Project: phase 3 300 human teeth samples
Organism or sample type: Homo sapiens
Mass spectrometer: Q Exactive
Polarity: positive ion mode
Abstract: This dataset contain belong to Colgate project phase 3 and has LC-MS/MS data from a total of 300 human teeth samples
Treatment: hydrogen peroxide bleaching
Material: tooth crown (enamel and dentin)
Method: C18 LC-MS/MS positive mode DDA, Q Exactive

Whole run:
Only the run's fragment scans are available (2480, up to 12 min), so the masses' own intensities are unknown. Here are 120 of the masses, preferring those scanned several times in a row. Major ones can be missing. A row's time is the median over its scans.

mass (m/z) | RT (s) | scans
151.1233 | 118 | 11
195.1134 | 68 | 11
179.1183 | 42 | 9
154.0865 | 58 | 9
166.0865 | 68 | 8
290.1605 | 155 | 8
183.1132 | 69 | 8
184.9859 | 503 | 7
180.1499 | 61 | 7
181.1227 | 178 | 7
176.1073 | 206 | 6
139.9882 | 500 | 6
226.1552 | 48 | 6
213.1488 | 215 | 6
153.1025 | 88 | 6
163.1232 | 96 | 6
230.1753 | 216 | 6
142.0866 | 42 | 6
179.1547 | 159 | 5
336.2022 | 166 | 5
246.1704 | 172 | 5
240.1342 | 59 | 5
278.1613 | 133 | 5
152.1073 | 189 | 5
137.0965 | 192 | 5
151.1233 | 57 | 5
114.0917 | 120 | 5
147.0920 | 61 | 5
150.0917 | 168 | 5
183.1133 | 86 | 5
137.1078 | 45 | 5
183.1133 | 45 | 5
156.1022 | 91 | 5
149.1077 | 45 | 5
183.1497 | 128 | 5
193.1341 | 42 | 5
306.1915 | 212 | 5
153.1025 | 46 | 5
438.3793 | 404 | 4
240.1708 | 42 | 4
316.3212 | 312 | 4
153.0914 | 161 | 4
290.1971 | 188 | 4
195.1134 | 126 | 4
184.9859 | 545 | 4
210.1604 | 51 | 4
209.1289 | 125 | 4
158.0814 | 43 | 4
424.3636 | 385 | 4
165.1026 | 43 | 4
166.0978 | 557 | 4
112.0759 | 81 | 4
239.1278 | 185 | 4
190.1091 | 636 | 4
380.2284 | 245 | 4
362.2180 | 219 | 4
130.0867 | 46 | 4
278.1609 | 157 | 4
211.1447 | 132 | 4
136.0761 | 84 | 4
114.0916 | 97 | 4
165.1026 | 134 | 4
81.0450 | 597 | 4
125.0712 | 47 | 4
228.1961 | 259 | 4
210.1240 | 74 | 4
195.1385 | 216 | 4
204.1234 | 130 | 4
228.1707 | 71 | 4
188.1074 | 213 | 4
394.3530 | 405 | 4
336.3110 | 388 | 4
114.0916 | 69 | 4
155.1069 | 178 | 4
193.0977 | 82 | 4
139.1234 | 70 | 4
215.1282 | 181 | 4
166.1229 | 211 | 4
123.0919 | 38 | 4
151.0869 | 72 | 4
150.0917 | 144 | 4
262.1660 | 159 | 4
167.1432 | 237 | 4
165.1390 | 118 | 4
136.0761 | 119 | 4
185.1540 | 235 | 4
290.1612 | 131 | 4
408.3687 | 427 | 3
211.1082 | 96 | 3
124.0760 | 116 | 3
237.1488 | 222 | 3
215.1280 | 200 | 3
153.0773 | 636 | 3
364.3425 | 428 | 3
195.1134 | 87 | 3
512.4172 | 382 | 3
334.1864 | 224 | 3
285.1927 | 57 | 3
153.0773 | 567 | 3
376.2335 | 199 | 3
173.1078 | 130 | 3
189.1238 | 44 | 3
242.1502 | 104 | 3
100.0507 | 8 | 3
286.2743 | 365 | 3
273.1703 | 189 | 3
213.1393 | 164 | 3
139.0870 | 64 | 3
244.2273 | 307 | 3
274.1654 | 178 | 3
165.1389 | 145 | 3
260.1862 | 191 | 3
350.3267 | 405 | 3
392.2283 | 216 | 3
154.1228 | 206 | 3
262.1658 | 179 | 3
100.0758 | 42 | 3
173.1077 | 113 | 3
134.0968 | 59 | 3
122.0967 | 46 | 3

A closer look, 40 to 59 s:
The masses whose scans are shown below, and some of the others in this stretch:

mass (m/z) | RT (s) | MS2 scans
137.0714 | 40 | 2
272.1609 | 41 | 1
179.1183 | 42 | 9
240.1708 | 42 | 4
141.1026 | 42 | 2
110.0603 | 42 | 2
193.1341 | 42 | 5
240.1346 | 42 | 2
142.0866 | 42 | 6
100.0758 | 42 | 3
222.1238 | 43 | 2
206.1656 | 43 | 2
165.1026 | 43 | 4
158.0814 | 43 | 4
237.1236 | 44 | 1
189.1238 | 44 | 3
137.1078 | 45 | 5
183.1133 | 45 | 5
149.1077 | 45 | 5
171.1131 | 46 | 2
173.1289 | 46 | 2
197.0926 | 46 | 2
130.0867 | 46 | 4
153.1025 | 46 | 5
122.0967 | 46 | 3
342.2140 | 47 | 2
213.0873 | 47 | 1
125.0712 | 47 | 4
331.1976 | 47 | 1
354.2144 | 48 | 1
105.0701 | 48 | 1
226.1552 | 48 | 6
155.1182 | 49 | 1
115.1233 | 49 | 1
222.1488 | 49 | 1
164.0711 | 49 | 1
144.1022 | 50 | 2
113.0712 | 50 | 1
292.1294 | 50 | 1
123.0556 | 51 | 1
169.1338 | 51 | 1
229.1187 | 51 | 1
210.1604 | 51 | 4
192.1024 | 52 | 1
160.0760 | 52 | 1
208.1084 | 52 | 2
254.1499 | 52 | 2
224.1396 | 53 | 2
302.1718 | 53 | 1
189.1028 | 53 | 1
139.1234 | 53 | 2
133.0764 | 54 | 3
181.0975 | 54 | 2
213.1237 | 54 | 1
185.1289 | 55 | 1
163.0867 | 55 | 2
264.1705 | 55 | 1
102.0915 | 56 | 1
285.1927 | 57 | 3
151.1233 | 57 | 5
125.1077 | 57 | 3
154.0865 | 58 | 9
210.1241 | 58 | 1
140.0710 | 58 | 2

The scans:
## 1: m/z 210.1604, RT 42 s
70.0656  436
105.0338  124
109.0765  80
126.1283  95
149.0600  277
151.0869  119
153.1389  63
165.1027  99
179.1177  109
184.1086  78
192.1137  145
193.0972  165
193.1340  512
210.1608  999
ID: The ion is C11H20N3O+. Estimated probability 0.91.
Fragment ions:
- 70.0656: C4H8N+
- 105.0338: C7H5O+
- 109.0765: C6H9N2+
- 126.1283: C8H16N+
- 151.0869: C8H11N2O+
- 153.1389: C9H17N2+
- 165.1027: C9H13N2O+
- 179.1177: C10H15N2O+
- 193.1340: C11H17N2O+
- 210.1608: C11H20N3O+ precursor

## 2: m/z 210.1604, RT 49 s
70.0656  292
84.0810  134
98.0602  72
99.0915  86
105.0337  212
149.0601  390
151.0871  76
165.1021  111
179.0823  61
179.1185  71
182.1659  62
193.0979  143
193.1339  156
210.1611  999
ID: The ion is C11H20N3O+. Estimated probability 0.91.
Fragment ions:
- 70.0656: C4H8N+
- 84.0810: C5H10N+
- 98.0602: C5H8NO+
- 99.0915: C5H11N2+
- 105.0337: C7H5O+
- 151.0871: C8H11N2O+
- 165.1021: C9H13N2O+
- 179.1185: C10H15N2O+
- 182.1659: C10H20N3+
- 193.1339: C11H17N2O+
- 210.1611: C11H20N3O+ precursor

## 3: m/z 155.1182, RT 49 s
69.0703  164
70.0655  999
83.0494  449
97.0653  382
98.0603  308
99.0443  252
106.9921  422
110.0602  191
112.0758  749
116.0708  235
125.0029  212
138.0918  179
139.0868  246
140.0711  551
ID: The ion is C8H15N2O+. Estimated probability 0.99.
Fragment ions:
- 69.0703: C5H9+
- 70.0655: C4H8N+
- 83.0494: C5H7O+
- 97.0653: C6H9O+
- 98.0603: C5H8NO+
- 110.0602: C6H8NO+
- 112.0758: C6H10NO+
- 138.0918: C8H12NO+
- 139.0868: C7H11N2O+

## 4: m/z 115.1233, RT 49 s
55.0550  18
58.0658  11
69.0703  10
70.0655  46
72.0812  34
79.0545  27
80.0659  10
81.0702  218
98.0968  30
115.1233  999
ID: Likely formula C6H14N2 ([M+H]+, ion C6H15N2+).

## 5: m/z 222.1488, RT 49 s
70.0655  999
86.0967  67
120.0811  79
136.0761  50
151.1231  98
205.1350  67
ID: The ion is C13H20NO2+. Estimated probability 0.99.
Fragment ions:
- 70.0655: C4H8N+
- 86.0967: C5H12N+
- 120.0811: C8H10N+
- 136.0761: C8H10NO+

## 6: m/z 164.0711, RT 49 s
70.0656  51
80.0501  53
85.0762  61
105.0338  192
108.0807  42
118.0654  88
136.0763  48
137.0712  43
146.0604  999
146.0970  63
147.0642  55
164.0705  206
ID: The ion is C9H10NO2+. Estimated probability 1.00.
Fragment ions:
- 80.0501: C5H6N+
- 105.0338: C7H5O+
- 108.0807: C7H10N+
- 118.0654: C8H8N+
- 136.0763: C8H10NO+
- 146.0604: C9H8NO+
- 164.0705: C9H10NO2+ precursor

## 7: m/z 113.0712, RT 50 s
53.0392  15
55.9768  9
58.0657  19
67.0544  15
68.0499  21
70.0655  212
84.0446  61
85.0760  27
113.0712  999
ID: Likely formula C5H8N2O ([M+H]+, ion C5H9N2O+). Estimated probability 0.88.
Structure candidates for C5H8N2O [M+H]+, most likely first:
- 4-methyl-5,6-dihydro-1H-pyrimidin-2-one, CC1=NC(=O)NCC1 (23%)
- something else (77%)
Fragment ions:
- 53.0392: C4H5+
- 58.0657: C3H8N+
- 68.0499: C4H6N+
- 70.0655: C4H8N+
- 84.0446: C4H6NO+
- 85.0760: C4H9N2+
- 113.0712: C5H9N2O+ precursor

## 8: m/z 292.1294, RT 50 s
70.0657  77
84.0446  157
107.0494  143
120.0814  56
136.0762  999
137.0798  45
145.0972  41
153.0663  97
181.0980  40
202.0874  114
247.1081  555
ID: Best ion formula, uncertain: C14H18N3O4+. Estimated probability 0.76. Likely class: Carboxylic acids and derivatives.
Fragment ions:
- 70.0657: C4H8N+
- 84.0446: C4H6NO+
- 107.0494: C7H7O+
- 120.0814: C8H10N+
- 136.0762: C8H10NO+
- 145.0972: C6H13N2O2+
- 153.0663: C7H9N2O2+
- 181.0980: C9H13N2O2+
- 202.0874: C12H12NO2+
- 247.1081: C13H15N2O3+

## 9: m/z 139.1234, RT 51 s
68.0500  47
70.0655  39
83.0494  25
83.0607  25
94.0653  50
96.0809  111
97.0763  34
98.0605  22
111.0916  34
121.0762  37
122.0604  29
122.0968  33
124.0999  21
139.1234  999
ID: The ion is C8H15N2+. Estimated probability 1.00.
Structure candidates for C8H14N2 [M+H]+, most likely first:
- 4-pyrrol-1-ylbutan-1-amine, NCCCCn1cccc1 (12%)
- something else (88%)
Fragment ions:
- 68.0500: C4H6N+
- 70.0655: C4H8N+
- 83.0607: C4H7N2+
- 94.0653: C6H8N+
- 96.0809: C6H10N+
- 97.0763: C5H9N2+
- 111.0916: C6H11N2+
- 122.0968: C8H12N+
- 139.1234: C8H15N2+ precursor

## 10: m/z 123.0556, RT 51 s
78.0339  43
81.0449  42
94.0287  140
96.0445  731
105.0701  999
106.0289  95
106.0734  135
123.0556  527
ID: Likely formula C6H6N2O ([M+H]+, ion C6H7N2O+).

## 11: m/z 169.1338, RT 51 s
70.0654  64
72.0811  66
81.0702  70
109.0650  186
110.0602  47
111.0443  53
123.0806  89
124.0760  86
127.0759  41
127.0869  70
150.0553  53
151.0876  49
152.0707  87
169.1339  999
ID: The ion is C9H17N2O+. May be an in-source fragment. Estimated probability 0.99.
Fragment ions:
- 70.0654: C4H8N+
- 72.0811: C4H10N+
- 81.0702: C6H9+
- 109.0650: C7H9O+
- 110.0602: C6H8NO+
- 124.0760: C7H10NO+
- 127.0869: C6H11N2O+
- 169.1339: C9H17N2O+ precursor

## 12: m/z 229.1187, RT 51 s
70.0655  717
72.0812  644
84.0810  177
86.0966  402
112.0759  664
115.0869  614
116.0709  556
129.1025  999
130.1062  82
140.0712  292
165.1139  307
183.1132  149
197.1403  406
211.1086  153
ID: Likely formula C10H16N2O4 ([M+H]+, ion C10H17N2O4+). Estimated probability 0.98. Likely class: Carboxylic acids and derivatives.
Fragment ions:
- 70.0655: C4H8N+
- 72.0812: C4H10N+
- 84.0810: C5H10N+
- 86.0966: C5H12N+
- 112.0759: C6H10NO+
- 115.0869: C5H11N2O+
- 116.0709: C5H10NO2+
- 129.1025: C6H13N2O+
- 140.0712: C7H10NO2+
- 183.1132: C9H15N2O2+
- 211.1086: C10H15N2O3+

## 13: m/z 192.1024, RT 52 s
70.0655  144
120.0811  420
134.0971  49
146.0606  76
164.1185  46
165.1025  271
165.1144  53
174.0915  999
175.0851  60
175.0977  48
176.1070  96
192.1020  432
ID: The ion is C11H14NO2+. Estimated probability 0.99.
Fragment ions:
- 70.0655: C4H8N+
- 120.0811: C8H10N+
- 134.0971: C9H12N+
- 146.0606: C9H8NO+
- 174.0915: C11H12NO+
- 192.1020: C11H14NO2+ precursor

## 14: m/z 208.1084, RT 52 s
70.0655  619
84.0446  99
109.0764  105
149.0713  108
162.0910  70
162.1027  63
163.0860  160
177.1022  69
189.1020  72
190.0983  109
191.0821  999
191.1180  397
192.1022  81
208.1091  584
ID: The ion is C10H14N3O2+. Estimated probability 0.99.
Fragment ions:
- 70.0655: C4H8N+
- 84.0446: C4H6NO+
- 109.0764: C6H9N2+
- 149.0713: C8H9N2O+
- 162.1027: C9H12N3+
- 163.0860: C9H11N2O+
- 190.0983: C10H12N3O+
- 191.0821: C10H11N2O2+
- 208.1091: C10H14N3O2+ precursor

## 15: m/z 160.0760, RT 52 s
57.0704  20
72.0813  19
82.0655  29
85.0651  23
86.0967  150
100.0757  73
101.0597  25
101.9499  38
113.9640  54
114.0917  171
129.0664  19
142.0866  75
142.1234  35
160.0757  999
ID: Best ion formula, uncertain: C10H10NO+. Another ion of the same compound would help confirm this.

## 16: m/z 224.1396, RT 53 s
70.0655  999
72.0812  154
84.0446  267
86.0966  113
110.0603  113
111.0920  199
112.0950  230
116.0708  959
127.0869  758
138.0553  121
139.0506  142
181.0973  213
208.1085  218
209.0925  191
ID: The ion is C11H18N3O2+. Estimated probability 0.91.
Fragment ions:
- 70.0655: C4H8N+
- 72.0812: C4H10N+
- 84.0446: C4H6NO+
- 86.0966: C5H12N+
- 110.0603: C6H8NO+
- 111.0920: C6H11N2+
- 116.0708: C5H10NO2+
- 127.0869: C6H11N2O+
- 138.0553: C7H8NO2+
- 139.0506: C6H7N2O2+
- 181.0973: C9H13N2O2+
- 208.1085: C10H14N3O2+

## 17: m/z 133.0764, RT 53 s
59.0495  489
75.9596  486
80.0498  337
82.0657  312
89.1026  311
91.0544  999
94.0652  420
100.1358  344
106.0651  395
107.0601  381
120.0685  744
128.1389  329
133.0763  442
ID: The ion is C8H9N2+. Estimated probability 0.91.
Structure candidates, most likely first:
- 2-Acetyl-3-ethylpyrazine, CCc1nccnc1C(C)=O as [M+H-H2O]+ (29%)
- 4-(1H-pyrrol-2-yl)buta-1,3-dien-1-imine, N=C=CC=Cc1ccc[nH]1 as [M+H]+ (19%)
- 2-Acetyl-3,6-dimethylpyrazine, CC(=O)c1nc(C)cnc1C as [M+H-H2O]+ (5%)
- 3-benzyl-1H-diazirine, c1ccc(CC2=NN2)cc1 as [M+H]+ (3%)
- something else (44%)
Fragment ions:
- 80.0498: C5H6N+
- 91.0544: C7H7+
- 94.0652: C6H8N+
- 106.0651: C7H8N+
- 107.0601: C6H7N2+
- 120.0685: C7H8N2+•
- 133.0763: C8H9N2+ precursor

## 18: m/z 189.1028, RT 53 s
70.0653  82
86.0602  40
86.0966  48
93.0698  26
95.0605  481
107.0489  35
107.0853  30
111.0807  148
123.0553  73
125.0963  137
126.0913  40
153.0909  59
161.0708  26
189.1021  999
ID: Best ion formula, uncertain: C11H13N2O+. Estimated probability 0.55.
Fragment ions:
- 70.0653: C4H8N+
- 86.0602: C4H8NO+
- 93.0698: C7H9+
- 95.0605: C5H7N2+
- 107.0489: C7H7O+
- 107.0853: C8H11+
- 111.0807: C7H11O+
- 123.0553: C6H7N2O+
- 161.0708: C9H9N2O+
- 189.1021: C11H13N2O+ precursor

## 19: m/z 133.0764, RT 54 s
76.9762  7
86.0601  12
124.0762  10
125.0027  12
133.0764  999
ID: Best ion formula, uncertain: C8H9N2+. A better scan would help confirm this.

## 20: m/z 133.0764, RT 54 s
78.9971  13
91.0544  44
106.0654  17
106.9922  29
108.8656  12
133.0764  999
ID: Likely formula C8H8N2 ([M+H]+, ion C8H9N2+). Estimated probability 0.89.
Structure candidates for C8H8N2 [M+H]+, most likely first:
- 4,4-diisocyanocyclohexene, [C-]#[N+]C1([N+]#[C-])CC=CCC1 (26%)
- 5-buta-1,3-dien-2-ylpyrimidine, C=CC(=C)c1cncnc1 (3%)
- something else (71%)
Fragment ions:
- 91.0544: C7H7+
- 106.0654: C7H8N+
- 133.0764: C8H9N2+ precursor

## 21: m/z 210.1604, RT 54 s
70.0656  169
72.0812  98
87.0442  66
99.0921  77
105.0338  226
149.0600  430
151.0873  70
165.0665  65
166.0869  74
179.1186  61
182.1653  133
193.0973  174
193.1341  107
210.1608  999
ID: Best ion formula, uncertain: C11H20N3O+. Estimated probability 0.65.
Fragment ions:
- 70.0656: C4H8N+
- 72.0812: C4H10N+
- 99.0921: C5H11N2+
- 105.0338: C7H5O+
- 151.0873: C8H11N2O+
- 179.1186: C10H15N2O+
- 182.1653: C10H20N3+
- 193.1341: C11H17N2O+
- 210.1608: C11H20N3O+ precursor

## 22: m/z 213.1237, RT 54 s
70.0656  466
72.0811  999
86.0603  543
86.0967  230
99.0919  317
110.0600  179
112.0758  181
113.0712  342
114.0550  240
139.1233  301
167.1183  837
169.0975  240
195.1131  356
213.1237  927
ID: Likely formula C10H16N2O3 ([M+H]+, ion C10H17N2O3+). Estimated probability 0.95. Likely class: Carboxylic acids and derivatives.
Fragment ions:
- 70.0656: C4H8N+
- 72.0811: C4H10N+
- 86.0603: C4H8NO+
- 86.0967: C5H12N+
- 99.0919: C5H11N2+
- 110.0600: C6H8NO+
- 112.0758: C6H10NO+
- 113.0712: C5H9N2O+
- 114.0550: C5H8NO2+
- 139.1233: C8H15N2+
- 167.1183: C9H15N2O+
- 169.0975: C8H13N2O2+
- 195.1131: C10H15N2O2+
- 213.1237: C10H17N2O3+ precursor

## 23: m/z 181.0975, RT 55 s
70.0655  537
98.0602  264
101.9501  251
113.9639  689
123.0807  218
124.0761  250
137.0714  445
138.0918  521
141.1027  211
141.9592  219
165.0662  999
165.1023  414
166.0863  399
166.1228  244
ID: The ion is C9H13N2O2+. Another ion of the same compound would help confirm this. Estimated probability 0.94.
Fragment ions:
- 70.0655: C4H8N+
- 98.0602: C5H8NO+
- 124.0761: C7H10NO+
- 137.0714: C7H9N2O+
- 138.0918: C8H12NO+
- 165.0662: C8H9N2O2+

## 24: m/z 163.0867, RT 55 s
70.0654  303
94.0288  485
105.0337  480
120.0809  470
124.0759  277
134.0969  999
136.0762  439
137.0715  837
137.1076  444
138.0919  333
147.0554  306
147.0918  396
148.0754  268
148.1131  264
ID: The ion is C9H11N2O+. Estimated probability 0.97.
Fragment ions:
- 70.0654: C4H8N+
- 94.0288: C5H4NO+
- 105.0337: C7H5O+
- 120.0809: C8H10N+
- 124.0759: C7H10NO+
- 136.0762: C8H10NO+
- 137.0715: C7H9N2O+
- 147.0554: C8H7N2O+

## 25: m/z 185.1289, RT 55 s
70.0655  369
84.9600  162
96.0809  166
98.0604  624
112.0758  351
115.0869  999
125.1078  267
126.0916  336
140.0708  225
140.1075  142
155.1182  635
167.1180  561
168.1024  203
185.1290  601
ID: The ion is C9H17N2O2+. Estimated probability 0.99.
Fragment ions:
- 70.0655: C4H8N+
- 96.0809: C6H10N+
- 98.0604: C5H8NO+
- 112.0758: C6H10NO+
- 115.0869: C5H11N2O+
- 125.1078: C7H13N2+
- 126.0916: C7H12NO+
- 140.0708: C7H10NO2+
- 140.1075: C8H14NO+
- 155.1182: C8H15N2O+
- 167.1180: C9H15N2O+
- 168.1024: C9H14NO2+
- 185.1290: C9H17N2O2+ precursor

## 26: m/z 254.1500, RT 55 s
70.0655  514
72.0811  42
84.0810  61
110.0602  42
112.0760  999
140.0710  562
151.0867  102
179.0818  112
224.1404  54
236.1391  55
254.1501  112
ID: Likely formula C12H19N3O3 ([M+H]+, ion C12H20N3O3+). Estimated probability 0.90. Likely class: Carboxylic acids and derivatives.
Structure candidates for C12H19N3O3 [M+H]+, most likely first:
- CC(=O)N1CCCC1C(=O)N1CCCC1C(N)=O (49%)
- CC=C(NC(=O)C1CCCN1C(C)=O)C(=O)NC (3%)
- something else (48%)
Fragment ions:
- 70.0655: C4H8N+
- 72.0811: C4H10N+
- 84.0810: C5H10N+
- 110.0602: C6H8NO+
- 112.0760: C6H10NO+
- 140.0710: C7H10NO2+
- 151.0867: C8H11N2O+
- 179.0818: C9H11N2O2+
- 224.1404: C11H18N3O2+
- 236.1391: C12H18N3O2+
- 254.1501: C12H20N3O3+ precursor

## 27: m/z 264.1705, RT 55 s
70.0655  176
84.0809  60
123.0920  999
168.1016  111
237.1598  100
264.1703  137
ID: Candidate ion formulas, none certain: C14H22N3O2+ 0.84. Top candidate: [M+H]+ of C14H21N3O2. Assuming C14H22N3O2+: assigned product ions: 237.1598 C13H21N2O2+, 168.1016 C9H14NO2+, 84.0809 C5H10N+, 70.0655 C4H8N+.

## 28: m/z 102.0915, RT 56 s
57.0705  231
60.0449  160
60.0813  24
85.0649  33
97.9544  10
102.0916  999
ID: The ion is C5H12NO+. Estimated probability 1.00.
Fragment ions:
- 57.0705: C4H9+
- 60.0449: C2H6NO+
- 60.0813: C3H10N+
- 85.0649: C5H9O+
- 102.0916: C5H12NO+ precursor

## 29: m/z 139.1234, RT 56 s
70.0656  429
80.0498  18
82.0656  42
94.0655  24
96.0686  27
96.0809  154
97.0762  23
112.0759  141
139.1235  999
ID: Best ion formula, uncertain: C8H15N2+. Estimated probability 0.77.
Fragment ions:
- 70.0656: C4H8N+
- 80.0498: C5H6N+
- 82.0656: C5H8N+
- 94.0655: C6H8N+
- 96.0809: C6H10N+
- 97.0762: C5H9N2+
- 139.1235: C8H15N2+ precursor

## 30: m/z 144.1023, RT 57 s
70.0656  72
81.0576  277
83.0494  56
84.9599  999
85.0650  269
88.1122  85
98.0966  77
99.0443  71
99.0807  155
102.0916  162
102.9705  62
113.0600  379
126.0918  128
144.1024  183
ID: The ion is C7H14NO2+. Estimated probability 0.97.
Fragment ions:
- 70.0656: C4H8N+
- 83.0494: C5H7O+
- 85.0650: C5H9O+
- 88.1122: C5H14N+
- 98.0966: C6H12N+
- 99.0443: C5H7O2+
- 99.0807: C6H11O+
- 102.0916: C5H12NO+
- 113.0600: C6H9O2+
- 126.0918: C7H12NO+
- 144.1024: C7H14NO2+ precursor

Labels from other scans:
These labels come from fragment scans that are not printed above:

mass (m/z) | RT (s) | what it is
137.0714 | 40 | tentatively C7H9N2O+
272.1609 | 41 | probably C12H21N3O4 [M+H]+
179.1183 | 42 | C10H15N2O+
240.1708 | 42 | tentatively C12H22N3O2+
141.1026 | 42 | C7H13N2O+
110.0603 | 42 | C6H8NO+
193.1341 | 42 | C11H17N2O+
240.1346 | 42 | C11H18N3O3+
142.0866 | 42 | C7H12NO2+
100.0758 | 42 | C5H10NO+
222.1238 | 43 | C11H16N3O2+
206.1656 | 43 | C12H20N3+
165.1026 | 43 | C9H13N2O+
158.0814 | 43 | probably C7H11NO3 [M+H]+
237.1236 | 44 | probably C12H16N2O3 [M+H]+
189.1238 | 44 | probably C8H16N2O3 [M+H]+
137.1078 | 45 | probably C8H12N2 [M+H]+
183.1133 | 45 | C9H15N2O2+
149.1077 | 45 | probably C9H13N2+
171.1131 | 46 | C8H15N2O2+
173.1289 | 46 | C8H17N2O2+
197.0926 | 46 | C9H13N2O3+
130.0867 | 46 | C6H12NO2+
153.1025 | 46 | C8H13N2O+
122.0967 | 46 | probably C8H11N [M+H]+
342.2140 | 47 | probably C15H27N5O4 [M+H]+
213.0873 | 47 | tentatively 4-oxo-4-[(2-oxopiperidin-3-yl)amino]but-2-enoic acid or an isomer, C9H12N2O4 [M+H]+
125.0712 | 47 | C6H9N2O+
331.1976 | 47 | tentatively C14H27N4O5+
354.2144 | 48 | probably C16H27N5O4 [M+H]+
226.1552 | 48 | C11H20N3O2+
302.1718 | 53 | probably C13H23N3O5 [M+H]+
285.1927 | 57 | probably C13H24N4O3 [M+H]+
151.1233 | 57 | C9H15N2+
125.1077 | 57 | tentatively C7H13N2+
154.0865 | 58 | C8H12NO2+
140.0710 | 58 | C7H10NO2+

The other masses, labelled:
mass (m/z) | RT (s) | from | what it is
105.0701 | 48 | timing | probably [M+H-NH3]+ of the molecule that gives 122.0967 (C8H11N)
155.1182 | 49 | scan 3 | C8H15N2O+
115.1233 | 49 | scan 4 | probably C6H14N2 [M+H]+
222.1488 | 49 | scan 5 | C13H20NO2+
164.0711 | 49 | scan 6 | C9H10NO2+
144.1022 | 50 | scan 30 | C7H14NO2+
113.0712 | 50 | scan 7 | probably C5H8N2O [M+H]+
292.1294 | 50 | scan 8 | tentatively C14H18N3O4+
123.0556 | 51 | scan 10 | probably C6H6N2O [M+H]+
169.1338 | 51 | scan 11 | C9H17N2O+
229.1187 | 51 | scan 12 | probably C10H16N2O4 [M+H]+
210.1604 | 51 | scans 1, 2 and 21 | C11H20N3O+
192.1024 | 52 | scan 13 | C11H14NO2+
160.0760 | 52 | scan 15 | tentatively C10H10NO+
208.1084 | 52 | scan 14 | C10H14N3O2+
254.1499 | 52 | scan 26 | probably C12H19N3O3 [M+H]+
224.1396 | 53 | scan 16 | C11H18N3O2+
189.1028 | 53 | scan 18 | tentatively C11H13N2O+
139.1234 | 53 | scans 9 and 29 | C8H15N2+
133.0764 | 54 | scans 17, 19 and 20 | probably C8H8N2 [M+H]+
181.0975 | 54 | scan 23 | probably C9H13N2O2+
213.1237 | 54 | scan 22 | probably C10H16N2O3 [M+H]+
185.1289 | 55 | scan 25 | C9H17N2O2+
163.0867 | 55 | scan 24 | C9H11N2O+
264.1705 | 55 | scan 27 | not assigned
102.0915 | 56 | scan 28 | C5H12NO+
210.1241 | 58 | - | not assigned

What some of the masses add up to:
- At 46 s, 2 masses probably come from one molecule, C8H11N: 122.0967 [M+H]+ and 105.0701 [M+H-NH3]+.